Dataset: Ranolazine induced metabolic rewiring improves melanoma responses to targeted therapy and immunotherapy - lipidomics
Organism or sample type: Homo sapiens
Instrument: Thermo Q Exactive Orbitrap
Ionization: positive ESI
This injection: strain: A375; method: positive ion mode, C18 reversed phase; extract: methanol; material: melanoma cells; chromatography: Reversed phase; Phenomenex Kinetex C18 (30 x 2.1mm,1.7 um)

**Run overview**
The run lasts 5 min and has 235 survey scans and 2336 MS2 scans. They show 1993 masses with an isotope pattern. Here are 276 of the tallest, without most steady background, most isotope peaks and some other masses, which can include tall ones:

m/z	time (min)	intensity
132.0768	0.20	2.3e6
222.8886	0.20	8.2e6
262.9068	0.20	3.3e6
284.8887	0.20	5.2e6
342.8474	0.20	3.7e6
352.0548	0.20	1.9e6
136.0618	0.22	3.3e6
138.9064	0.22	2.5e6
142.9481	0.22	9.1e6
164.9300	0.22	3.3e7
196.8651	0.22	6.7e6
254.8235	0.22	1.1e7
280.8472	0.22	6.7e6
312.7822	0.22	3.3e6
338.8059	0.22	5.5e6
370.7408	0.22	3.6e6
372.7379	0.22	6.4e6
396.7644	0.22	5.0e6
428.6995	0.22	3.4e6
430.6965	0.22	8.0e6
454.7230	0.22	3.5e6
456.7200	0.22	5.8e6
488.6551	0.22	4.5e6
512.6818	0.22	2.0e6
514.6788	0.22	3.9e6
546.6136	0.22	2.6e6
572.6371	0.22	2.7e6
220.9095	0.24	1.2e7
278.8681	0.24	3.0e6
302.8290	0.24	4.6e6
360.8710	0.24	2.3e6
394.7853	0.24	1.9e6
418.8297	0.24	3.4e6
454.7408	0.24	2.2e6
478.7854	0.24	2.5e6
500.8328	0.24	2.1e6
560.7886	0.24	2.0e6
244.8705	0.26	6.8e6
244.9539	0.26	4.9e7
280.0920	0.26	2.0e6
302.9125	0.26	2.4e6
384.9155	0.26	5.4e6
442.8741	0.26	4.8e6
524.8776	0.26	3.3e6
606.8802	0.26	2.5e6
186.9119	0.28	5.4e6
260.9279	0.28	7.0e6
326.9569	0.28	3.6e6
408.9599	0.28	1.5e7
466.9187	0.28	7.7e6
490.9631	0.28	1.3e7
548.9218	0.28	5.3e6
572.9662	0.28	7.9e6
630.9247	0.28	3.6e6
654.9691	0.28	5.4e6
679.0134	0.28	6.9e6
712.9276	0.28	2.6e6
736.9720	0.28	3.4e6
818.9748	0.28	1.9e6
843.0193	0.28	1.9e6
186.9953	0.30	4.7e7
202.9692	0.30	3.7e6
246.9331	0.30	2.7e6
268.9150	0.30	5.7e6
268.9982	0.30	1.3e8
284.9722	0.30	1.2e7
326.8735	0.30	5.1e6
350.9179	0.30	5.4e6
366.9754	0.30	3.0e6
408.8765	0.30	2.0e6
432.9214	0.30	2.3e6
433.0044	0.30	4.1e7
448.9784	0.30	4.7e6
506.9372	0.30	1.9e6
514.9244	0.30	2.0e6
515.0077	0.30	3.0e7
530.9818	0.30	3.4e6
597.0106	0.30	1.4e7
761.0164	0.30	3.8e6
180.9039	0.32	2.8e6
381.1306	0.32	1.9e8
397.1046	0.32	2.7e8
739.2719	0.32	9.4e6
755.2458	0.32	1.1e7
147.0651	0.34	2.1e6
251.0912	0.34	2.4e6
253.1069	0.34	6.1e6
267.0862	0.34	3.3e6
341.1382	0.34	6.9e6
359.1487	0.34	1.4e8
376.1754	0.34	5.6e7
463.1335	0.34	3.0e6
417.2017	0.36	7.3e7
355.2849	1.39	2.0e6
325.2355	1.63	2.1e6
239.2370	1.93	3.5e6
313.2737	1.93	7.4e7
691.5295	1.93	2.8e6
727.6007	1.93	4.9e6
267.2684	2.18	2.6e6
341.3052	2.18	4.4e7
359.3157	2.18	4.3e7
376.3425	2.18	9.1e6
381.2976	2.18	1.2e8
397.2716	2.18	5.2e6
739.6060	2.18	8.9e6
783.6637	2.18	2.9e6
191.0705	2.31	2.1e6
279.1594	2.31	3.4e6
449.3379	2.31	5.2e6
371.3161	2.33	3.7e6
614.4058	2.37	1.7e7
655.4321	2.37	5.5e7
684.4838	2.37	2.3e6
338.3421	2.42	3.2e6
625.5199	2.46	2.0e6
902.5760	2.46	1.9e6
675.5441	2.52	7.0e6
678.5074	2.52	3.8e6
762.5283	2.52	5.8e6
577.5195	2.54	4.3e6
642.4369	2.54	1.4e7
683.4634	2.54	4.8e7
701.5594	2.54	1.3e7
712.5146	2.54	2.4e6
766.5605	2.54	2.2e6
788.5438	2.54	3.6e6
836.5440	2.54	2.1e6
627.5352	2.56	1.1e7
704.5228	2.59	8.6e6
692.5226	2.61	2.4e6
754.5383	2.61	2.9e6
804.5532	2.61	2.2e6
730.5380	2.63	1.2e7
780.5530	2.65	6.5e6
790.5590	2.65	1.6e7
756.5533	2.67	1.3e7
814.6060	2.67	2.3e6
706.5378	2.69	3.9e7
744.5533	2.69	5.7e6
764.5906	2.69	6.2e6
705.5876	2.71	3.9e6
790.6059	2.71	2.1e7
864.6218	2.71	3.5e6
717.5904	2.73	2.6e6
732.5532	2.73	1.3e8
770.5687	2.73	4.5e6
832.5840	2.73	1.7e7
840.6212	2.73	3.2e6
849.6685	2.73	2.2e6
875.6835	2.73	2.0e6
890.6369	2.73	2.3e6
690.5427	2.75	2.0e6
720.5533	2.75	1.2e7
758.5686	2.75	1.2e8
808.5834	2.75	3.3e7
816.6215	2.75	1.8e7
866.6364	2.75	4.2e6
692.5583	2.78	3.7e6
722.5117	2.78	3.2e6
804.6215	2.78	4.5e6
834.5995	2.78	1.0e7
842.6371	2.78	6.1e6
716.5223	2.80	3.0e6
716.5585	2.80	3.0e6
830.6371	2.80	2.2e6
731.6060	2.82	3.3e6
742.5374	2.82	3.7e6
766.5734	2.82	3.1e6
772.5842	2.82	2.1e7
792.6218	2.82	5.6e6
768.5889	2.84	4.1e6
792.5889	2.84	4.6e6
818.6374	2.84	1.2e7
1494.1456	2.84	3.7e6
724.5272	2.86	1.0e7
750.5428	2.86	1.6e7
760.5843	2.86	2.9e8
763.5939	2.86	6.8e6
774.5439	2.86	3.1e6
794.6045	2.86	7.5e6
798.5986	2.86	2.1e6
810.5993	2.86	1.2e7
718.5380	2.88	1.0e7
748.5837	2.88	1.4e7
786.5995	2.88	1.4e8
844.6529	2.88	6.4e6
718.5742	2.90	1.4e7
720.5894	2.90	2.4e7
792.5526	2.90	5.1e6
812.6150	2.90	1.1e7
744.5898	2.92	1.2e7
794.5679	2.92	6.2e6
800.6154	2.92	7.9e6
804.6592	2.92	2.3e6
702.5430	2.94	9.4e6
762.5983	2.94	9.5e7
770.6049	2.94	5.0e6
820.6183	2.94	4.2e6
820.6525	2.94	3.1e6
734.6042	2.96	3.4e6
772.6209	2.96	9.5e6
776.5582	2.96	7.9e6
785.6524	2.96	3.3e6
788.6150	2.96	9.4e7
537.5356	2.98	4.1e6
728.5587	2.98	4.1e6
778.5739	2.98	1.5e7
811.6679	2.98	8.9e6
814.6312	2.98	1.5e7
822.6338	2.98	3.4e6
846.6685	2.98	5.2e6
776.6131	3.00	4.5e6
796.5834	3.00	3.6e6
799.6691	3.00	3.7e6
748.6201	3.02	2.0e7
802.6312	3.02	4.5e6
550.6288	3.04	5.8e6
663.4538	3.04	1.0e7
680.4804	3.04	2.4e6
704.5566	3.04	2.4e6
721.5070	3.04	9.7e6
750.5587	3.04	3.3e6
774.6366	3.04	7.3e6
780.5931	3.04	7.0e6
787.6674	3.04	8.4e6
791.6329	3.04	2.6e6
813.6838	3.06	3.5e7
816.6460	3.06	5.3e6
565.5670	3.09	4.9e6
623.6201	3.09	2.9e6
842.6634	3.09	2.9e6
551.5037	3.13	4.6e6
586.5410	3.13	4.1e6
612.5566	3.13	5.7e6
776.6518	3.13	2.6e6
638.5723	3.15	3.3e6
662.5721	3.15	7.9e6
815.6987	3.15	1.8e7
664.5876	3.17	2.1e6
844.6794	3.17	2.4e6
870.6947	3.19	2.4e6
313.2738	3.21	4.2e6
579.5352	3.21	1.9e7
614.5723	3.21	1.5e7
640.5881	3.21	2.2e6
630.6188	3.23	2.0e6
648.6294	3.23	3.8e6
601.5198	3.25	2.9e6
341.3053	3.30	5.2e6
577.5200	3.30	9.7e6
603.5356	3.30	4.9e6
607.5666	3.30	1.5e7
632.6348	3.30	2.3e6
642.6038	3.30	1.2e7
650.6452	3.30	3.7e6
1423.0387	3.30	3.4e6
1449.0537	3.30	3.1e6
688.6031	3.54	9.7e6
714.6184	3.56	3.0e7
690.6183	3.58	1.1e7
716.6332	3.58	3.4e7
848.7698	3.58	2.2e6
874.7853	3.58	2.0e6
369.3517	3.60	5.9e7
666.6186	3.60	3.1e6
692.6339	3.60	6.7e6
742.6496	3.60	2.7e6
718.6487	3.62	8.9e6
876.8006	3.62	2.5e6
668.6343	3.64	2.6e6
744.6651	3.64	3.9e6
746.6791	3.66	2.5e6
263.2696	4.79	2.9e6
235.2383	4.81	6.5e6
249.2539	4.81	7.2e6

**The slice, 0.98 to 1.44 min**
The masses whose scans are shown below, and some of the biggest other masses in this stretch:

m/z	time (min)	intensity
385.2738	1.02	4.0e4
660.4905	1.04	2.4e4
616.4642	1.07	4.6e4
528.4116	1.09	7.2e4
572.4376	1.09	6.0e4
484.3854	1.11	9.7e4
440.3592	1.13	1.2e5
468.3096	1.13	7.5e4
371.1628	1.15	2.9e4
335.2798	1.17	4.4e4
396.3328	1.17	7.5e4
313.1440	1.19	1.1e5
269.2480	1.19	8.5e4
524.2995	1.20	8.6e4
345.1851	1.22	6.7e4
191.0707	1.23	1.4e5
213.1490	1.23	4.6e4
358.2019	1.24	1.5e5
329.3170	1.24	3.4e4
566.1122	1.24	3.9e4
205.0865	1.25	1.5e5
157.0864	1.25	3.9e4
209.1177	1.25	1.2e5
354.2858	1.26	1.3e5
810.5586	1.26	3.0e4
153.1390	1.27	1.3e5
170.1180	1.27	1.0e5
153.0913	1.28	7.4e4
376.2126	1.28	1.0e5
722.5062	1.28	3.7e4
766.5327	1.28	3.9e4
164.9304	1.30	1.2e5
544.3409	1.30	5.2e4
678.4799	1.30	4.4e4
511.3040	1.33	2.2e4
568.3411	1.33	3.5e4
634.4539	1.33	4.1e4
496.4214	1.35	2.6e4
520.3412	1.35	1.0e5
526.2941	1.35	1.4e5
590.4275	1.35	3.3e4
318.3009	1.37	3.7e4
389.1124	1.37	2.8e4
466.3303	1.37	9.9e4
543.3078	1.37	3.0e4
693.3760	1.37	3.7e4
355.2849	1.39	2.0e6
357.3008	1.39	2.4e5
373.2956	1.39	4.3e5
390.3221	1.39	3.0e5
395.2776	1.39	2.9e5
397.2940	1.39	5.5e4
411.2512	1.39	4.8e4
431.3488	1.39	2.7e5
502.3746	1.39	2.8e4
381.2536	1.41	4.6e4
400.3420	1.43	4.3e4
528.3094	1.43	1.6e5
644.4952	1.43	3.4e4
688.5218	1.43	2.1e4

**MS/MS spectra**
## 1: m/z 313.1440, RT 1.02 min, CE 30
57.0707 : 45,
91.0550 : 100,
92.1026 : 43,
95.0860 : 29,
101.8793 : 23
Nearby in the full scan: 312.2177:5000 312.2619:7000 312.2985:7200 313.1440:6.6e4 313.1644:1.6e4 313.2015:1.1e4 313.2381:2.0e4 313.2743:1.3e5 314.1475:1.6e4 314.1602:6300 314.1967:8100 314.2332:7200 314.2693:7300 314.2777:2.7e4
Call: Ion formula C19H21O4+; adduct and structure open.
Assigned peaks: m/z 57.0707 C4H9+ | m/z 91.0550 C7H7+ | m/z 95.0860 C7H11+
Ranked candidates for C19H20O4 [M+H]+: 30% Benzyl butyl phthalate, CCCCOC(=O)c1ccccc1C(=O)OCc1ccccc1 | 70% other

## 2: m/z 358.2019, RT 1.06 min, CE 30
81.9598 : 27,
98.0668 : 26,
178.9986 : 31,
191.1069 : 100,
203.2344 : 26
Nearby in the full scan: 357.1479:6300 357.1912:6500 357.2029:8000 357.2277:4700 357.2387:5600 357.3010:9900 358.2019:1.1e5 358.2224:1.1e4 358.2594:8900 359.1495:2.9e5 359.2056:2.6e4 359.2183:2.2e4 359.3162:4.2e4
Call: Tentative composition C21H28NO4+. Some main peaks are unassigned, so the spectrum may be mixed.

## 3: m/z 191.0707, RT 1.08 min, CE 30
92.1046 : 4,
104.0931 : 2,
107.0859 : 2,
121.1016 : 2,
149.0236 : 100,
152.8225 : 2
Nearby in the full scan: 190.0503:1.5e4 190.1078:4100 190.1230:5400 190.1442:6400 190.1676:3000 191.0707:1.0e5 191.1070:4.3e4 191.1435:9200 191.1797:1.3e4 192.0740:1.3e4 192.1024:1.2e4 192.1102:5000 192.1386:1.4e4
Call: Ion formula C11H11O3+; adduct and structure open. A better scan would help confirm this.
Assigned peaks: m/z 149.0236 C8H5O3+ (C3H6 lost)
Ranked candidates for C11H12O4 [M+H-H2O]+: 36% 2-propoxycarbonylbenzoic acid, CCCOC(=O)c1ccccc1C(=O)O | 64% other

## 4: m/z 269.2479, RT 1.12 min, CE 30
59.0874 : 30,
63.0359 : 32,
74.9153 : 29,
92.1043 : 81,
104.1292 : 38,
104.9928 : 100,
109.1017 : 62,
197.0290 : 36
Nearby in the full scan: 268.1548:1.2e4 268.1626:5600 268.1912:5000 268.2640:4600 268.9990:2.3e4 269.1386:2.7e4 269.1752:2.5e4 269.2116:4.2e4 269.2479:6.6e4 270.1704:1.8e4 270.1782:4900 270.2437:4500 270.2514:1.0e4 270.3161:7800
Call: Tentative composition C17H33O2+. A better scan would help confirm this. Some main peaks are unassigned, so the spectrum may be mixed. The spectrum may be mixed.

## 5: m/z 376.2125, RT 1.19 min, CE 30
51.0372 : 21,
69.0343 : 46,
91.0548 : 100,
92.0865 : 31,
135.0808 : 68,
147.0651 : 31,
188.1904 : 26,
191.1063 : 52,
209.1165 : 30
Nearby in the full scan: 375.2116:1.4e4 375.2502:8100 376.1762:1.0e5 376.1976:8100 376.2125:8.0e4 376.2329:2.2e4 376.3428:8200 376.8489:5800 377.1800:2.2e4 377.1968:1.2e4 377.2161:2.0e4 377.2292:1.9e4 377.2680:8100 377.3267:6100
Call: Likely Bisphenol A (2,3-dihydroxypropyl) glycidyl ether, CC(C)(c1ccc(OCC(O)CO)cc1)c1ccc(OCC2CO2)cc1 or a close isomer (C21H26O5, [M+NH4]+). Likely class: Benzene and substituted derivatives. A better scan would help confirm this. The spectrum may be mixed.
Assigned peaks: m/z 69.0343 C4H5O+ | m/z 91.0548 C7H7+ | m/z 135.0808 C9H11O+ | m/z 147.0651 C6H11O4+
Ranked candidates for C21H26O5 [M+NH4]+: 43% Bisphenol A (2,3-dihydroxypropyl) glycidyl ether, CC(C)(c1ccc(OCC(O)CO)cc1)c1ccc(OCC2CO2)cc1 | 57% other

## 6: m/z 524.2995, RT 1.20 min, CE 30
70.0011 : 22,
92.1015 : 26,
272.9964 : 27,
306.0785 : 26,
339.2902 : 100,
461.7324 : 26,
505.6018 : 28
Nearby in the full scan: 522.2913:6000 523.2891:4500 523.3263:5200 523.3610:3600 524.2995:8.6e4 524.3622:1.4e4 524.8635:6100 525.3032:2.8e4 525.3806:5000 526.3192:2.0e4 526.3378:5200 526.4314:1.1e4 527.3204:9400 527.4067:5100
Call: Tentative composition C24H47NO9P+. Some main peaks are unassigned, so the spectrum may be mixed.

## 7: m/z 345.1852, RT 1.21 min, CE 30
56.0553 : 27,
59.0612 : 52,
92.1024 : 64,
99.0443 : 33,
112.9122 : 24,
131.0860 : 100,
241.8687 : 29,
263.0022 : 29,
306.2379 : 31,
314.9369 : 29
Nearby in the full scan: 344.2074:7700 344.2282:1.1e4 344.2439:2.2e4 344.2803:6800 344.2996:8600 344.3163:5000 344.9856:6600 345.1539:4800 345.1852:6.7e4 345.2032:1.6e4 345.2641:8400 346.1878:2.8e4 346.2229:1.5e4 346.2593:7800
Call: Fragments with one fitting formula: 131.0860 C10H11+, 99.0443 C5H7O2+, 59.0612 C2H7N2+.

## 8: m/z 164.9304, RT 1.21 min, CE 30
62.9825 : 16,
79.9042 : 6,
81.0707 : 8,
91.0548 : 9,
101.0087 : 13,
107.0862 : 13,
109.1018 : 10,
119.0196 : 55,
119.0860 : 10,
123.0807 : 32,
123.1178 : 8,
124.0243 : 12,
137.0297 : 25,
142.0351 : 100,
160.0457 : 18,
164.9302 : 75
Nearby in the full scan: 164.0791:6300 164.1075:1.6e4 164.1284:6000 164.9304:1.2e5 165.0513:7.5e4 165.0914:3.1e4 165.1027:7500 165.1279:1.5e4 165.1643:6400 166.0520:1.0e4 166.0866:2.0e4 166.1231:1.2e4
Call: No annotation. The spectrum may be mixed.

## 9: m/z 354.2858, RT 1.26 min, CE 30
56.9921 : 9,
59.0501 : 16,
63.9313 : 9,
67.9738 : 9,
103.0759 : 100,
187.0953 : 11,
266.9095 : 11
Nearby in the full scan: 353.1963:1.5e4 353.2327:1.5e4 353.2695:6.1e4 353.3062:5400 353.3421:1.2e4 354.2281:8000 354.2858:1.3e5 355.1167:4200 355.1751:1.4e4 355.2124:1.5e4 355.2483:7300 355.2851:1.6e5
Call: Tentative composition C17H40NO6+. A better scan would help confirm this.
Assigned peaks: m/z 59.0501 C3H7O+ | m/z 103.0759 C5H11O2+
Ranked candidates for C17H36O6 [M+NH4]+: 14% CCCCCCOCCOCCOCCOCCOCCOC | 86% other

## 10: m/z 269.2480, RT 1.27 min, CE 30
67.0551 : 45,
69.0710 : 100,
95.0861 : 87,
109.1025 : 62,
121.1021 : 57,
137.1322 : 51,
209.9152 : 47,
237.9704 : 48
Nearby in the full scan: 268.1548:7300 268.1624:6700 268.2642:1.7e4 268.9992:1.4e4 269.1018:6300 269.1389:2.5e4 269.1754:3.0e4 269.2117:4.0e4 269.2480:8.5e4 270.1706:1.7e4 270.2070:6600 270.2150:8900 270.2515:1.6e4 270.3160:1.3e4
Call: Ion C17H33O2+, likely [M+H]+ of C17H32O2; structure open. The spectrum may be mixed.
Assigned peaks: m/z 67.0551 C5H7+ | m/z 69.0710 C5H9+ | m/z 95.0861 C7H11+ | m/z 109.1025 C8H13+ | m/z 121.1021 C9H13+

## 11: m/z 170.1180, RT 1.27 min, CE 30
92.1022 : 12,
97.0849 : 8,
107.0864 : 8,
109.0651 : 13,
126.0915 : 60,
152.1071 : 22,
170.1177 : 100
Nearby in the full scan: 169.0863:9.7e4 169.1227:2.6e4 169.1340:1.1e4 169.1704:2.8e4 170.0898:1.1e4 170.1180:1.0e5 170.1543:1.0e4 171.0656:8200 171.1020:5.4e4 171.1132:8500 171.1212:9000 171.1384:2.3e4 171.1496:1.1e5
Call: Ion formula C9H16NO2+; adduct and structure open.
Assigned peaks: m/z 107.0864 C8H11+ (CH5NO2 lost) | m/z 109.0651 C7H9O+ (C2H7NO lost) | m/z 126.0915 C7H12NO+ (C2H4O lost) | m/z 152.1071 C9H14NO+ (H2O lost) | m/z 170.1177 C9H16NO2+ precursor

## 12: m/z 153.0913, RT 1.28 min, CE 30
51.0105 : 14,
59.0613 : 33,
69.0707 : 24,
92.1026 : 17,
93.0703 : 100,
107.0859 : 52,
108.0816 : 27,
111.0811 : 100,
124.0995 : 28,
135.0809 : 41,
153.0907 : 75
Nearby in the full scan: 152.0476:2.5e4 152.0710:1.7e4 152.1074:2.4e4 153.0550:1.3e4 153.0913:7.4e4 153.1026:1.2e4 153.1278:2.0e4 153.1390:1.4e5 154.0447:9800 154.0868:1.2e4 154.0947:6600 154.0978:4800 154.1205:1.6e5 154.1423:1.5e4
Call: Ion formula C9H13O2+; adduct and structure open.
Assigned peaks: m/z 69.0707 C5H9+ (C4H4O2 lost) | m/z 93.0703 C7H9+ (C2H4O2 lost) | m/z 107.0859 C8H11+ (CH2O2 lost) | m/z 111.0811 C7H11O+ (C2H2O lost) | m/z 135.0809 C9H11O+ (H2O lost) | m/z 153.0907 C9H13O2+ precursor

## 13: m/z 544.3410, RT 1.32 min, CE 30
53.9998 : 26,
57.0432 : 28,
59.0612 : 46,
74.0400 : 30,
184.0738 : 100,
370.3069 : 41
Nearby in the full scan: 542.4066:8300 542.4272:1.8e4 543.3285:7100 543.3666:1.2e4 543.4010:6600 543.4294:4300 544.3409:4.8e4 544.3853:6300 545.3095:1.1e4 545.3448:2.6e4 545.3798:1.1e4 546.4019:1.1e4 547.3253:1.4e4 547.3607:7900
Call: Tentative composition C28H51NO7P+. A better scan would help confirm this.

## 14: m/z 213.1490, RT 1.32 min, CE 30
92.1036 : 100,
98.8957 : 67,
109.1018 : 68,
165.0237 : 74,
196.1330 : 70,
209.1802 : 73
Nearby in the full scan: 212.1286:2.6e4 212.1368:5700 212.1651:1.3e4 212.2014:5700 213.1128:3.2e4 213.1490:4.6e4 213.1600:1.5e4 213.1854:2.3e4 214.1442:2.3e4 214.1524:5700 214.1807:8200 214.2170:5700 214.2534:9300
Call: Ion formula C12H21O3+; adduct and structure open. A better scan would help confirm this. Some main peaks are unassigned, so the spectrum may be mixed. The spectrum may be mixed.

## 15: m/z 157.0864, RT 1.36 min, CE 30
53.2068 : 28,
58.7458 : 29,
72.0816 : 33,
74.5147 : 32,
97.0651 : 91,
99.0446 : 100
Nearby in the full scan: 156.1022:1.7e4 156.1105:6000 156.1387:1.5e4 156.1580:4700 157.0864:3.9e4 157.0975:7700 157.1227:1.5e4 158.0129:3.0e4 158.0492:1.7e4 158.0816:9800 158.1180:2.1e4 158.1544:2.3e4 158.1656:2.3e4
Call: Tentative composition C8H13O3+. The spectrum may be mixed.
Assigned peaks: m/z 97.0651 C6H9O+ (C2H4O2 lost) | m/z 99.0446 C5H7O2+ (C3H6O lost)
Ranked candidates for C8H12O3 [M+H]+: 18% octane-2,4,7-trione, CC(=O)CCC(=O)CC(C)=O | 82% other

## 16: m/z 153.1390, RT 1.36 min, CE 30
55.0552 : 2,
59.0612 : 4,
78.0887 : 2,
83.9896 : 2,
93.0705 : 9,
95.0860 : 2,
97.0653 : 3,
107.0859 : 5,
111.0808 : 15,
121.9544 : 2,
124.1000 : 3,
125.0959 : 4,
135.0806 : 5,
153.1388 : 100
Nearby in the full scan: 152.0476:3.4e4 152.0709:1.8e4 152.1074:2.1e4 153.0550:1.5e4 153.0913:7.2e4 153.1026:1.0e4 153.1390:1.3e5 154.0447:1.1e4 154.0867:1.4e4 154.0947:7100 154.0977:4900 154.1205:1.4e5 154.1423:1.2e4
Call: Tentative composition C9H17N2+. A better scan would help confirm this.

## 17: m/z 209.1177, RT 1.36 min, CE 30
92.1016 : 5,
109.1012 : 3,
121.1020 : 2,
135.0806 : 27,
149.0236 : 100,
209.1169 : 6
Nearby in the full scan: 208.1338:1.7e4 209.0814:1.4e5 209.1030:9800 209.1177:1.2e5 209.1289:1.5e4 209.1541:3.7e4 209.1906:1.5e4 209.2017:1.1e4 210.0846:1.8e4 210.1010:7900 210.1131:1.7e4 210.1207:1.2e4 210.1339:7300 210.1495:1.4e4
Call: Ion formula C12H17O3+; adduct and structure open. A better scan would help confirm this. Some main peaks are unassigned, so the spectrum may be mixed. The spectrum may be mixed.

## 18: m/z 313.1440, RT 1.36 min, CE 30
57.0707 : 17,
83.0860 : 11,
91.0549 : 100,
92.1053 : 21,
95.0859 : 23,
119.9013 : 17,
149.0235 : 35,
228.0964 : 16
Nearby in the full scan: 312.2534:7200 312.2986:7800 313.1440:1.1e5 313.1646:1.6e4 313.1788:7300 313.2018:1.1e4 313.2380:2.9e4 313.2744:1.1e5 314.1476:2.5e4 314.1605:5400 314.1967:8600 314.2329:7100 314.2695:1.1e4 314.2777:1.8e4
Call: Likely Benzyl butyl phthalate, CCCCOC(=O)c1ccccc1C(=O)OCc1ccccc1 or a close isomer (C19H20O4, [M+H]+). The spectrum may be mixed.
Assigned peaks: m/z 57.0707 C4H9+ | m/z 83.0860 C6H11+ | m/z 91.0549 C7H7+ | m/z 95.0859 C7H11+ | m/z 149.0235 C8H5O3+

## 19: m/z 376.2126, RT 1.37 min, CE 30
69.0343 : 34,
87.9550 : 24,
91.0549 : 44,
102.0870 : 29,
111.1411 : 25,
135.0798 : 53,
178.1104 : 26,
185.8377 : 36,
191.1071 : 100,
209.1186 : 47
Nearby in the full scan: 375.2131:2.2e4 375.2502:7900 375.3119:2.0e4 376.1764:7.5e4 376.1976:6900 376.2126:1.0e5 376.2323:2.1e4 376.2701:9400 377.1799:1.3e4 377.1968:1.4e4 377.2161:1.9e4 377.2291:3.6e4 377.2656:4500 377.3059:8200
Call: Likely Bisphenol A (2,3-dihydroxypropyl) glycidyl ether, CC(C)(c1ccc(OCC(O)CO)cc1)c1ccc(OCC2CO2)cc1 or a close isomer (C21H26O5, [M+NH4]+). A better scan would help confirm this. The spectrum may be mixed.
Assigned peaks: m/z 69.0343 C4H5O+ | m/z 91.0549 C7H7+ | m/z 191.1071 C12H15O2+ | m/z 209.1186 C12H17O3+
Ranked candidates for C21H26O5 [M+NH4]+: 43% Bisphenol A (2,3-dihydroxypropyl) glycidyl ether, CC(C)(c1ccc(OCC(O)CO)cc1)c1ccc(OCC2CO2)cc1 | 57% other

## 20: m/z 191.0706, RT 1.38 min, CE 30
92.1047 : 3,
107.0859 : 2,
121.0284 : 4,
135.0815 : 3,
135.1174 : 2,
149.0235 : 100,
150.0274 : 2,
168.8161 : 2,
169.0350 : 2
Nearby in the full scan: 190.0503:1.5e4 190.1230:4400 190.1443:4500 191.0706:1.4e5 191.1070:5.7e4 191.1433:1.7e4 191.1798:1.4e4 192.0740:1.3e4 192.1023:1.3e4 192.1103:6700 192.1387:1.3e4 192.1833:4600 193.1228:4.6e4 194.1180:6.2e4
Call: Ion formula C11H11O3+; adduct and structure open.
Assigned peaks: m/z 149.0235 C8H5O3+ (C3H6 lost)
Ranked candidates for C11H12O4 [M+H-H2O]+: 19% 2-propoxycarbonylbenzoic acid, CCCOC(=O)c1ccccc1C(=O)O | 81% other

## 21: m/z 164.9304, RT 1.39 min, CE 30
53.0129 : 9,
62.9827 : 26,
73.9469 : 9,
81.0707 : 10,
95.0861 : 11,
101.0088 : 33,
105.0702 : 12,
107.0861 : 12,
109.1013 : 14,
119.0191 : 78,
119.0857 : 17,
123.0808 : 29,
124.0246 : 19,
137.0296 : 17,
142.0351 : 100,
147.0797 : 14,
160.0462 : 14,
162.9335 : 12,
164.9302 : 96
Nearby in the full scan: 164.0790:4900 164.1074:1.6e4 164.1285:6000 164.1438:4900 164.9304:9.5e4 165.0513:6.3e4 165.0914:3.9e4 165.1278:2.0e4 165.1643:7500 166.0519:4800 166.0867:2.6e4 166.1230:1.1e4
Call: No confident match or formula. The spectrum may be mixed.

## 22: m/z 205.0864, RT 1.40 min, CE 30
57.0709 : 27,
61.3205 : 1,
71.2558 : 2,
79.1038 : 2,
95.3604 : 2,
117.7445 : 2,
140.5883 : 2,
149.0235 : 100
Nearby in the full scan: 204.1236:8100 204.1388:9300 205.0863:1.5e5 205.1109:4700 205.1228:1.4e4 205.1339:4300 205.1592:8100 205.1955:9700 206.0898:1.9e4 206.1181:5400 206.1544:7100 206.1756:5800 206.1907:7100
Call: Ion formula C12H13O3+; adduct and structure open.
Assigned peaks: m/z 57.0709 C4H9+ | m/z 149.0235 C8H5O3+ (C4H8 lost)

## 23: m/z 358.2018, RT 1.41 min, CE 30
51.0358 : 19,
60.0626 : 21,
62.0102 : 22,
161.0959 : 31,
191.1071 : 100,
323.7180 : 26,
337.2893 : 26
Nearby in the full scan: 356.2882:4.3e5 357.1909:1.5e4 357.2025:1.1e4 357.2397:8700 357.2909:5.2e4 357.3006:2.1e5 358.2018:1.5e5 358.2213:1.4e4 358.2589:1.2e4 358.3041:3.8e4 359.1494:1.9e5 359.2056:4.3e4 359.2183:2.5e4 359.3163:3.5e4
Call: [M+NH4]+ of C21H24O4; best candidate, uncertain: Bisphenol A diglycidyl ether, CC(C)(c1ccc(OCC2CO2)cc1)c1ccc(OCC2CO2)cc1.

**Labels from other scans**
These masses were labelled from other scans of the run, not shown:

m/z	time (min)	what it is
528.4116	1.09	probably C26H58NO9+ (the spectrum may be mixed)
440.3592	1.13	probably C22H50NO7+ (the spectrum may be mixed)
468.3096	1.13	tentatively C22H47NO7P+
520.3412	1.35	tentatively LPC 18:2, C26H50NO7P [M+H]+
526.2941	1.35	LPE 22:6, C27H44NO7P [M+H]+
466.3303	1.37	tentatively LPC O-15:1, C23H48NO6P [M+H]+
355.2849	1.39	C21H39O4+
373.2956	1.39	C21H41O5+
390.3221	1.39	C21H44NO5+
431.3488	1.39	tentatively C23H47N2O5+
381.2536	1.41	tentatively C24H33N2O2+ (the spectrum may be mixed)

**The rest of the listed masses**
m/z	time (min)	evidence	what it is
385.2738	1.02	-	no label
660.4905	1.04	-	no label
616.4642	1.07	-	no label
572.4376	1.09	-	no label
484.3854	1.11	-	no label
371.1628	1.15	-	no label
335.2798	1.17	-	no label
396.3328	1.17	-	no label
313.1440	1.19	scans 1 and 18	likely Benzyl butyl phthalate or an isomer, C19H20O4 [M+H]+ (the spectrum may be mixed), usually a lab contaminant
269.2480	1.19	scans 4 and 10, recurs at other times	probably C17H32O2 [M+H]+ (the spectrum may be mixed) (perhaps background, or a peak's tail)
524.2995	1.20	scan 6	tentatively C24H47NO9P+ (the spectrum may be mixed)
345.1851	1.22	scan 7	no label
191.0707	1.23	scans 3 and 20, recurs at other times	probably C11H11O3+ (perhaps background, or a peak's tail)
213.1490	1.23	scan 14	probably C12H21O3+ (the spectrum may be mixed)
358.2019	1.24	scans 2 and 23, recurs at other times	tentatively Bisphenol A diglycidyl ether, C21H24O4 [M+NH4]+, usually a lab contaminant (perhaps background, or a peak's tail)
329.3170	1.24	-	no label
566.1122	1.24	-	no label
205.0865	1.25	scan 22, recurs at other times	C12H13O3+ (perhaps background, or a peak's tail)
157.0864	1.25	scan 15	tentatively C8H13O3+ (the spectrum may be mixed)
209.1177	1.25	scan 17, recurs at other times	probably C12H17O3+ (the spectrum may be mixed) (perhaps background, or a peak's tail)
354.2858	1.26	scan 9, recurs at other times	tentatively C17H40NO6+ (perhaps background, or a peak's tail)
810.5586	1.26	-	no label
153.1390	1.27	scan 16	tentatively C9H17N2+
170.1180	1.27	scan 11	C9H16NO2+
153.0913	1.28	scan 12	C9H13O2+
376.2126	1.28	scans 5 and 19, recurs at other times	likely Bisphenol A (2,3-dihydroxypropyl) glycidyl ether or an isomer, C21H26O5 [M+NH4]+ (the spectrum may be mixed), usually a lab contaminant (perhaps background, or a peak's tail)
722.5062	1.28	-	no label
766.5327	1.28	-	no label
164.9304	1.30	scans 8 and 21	no label
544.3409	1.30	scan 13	tentatively C28H51NO7P+
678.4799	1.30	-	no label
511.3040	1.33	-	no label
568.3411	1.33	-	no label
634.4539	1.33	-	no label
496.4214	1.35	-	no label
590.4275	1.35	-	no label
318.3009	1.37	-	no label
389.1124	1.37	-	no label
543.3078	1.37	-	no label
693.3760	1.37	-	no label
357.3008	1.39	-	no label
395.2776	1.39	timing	probably [M+Na]+ of the molecule that gives 373.2956 (C21H40O5)
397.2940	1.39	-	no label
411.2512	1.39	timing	probably [M+K]+ of the molecule that gives 373.2956 (C21H40O5)
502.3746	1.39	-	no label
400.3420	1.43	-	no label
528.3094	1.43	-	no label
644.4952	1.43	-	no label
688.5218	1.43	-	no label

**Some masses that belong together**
- At 1.39 min, 3 masses probably come from one molecule, C21H40O5: 373.2956 [M+H]+, 395.2776 [M+Na]+ and 411.2512 [M+K]+.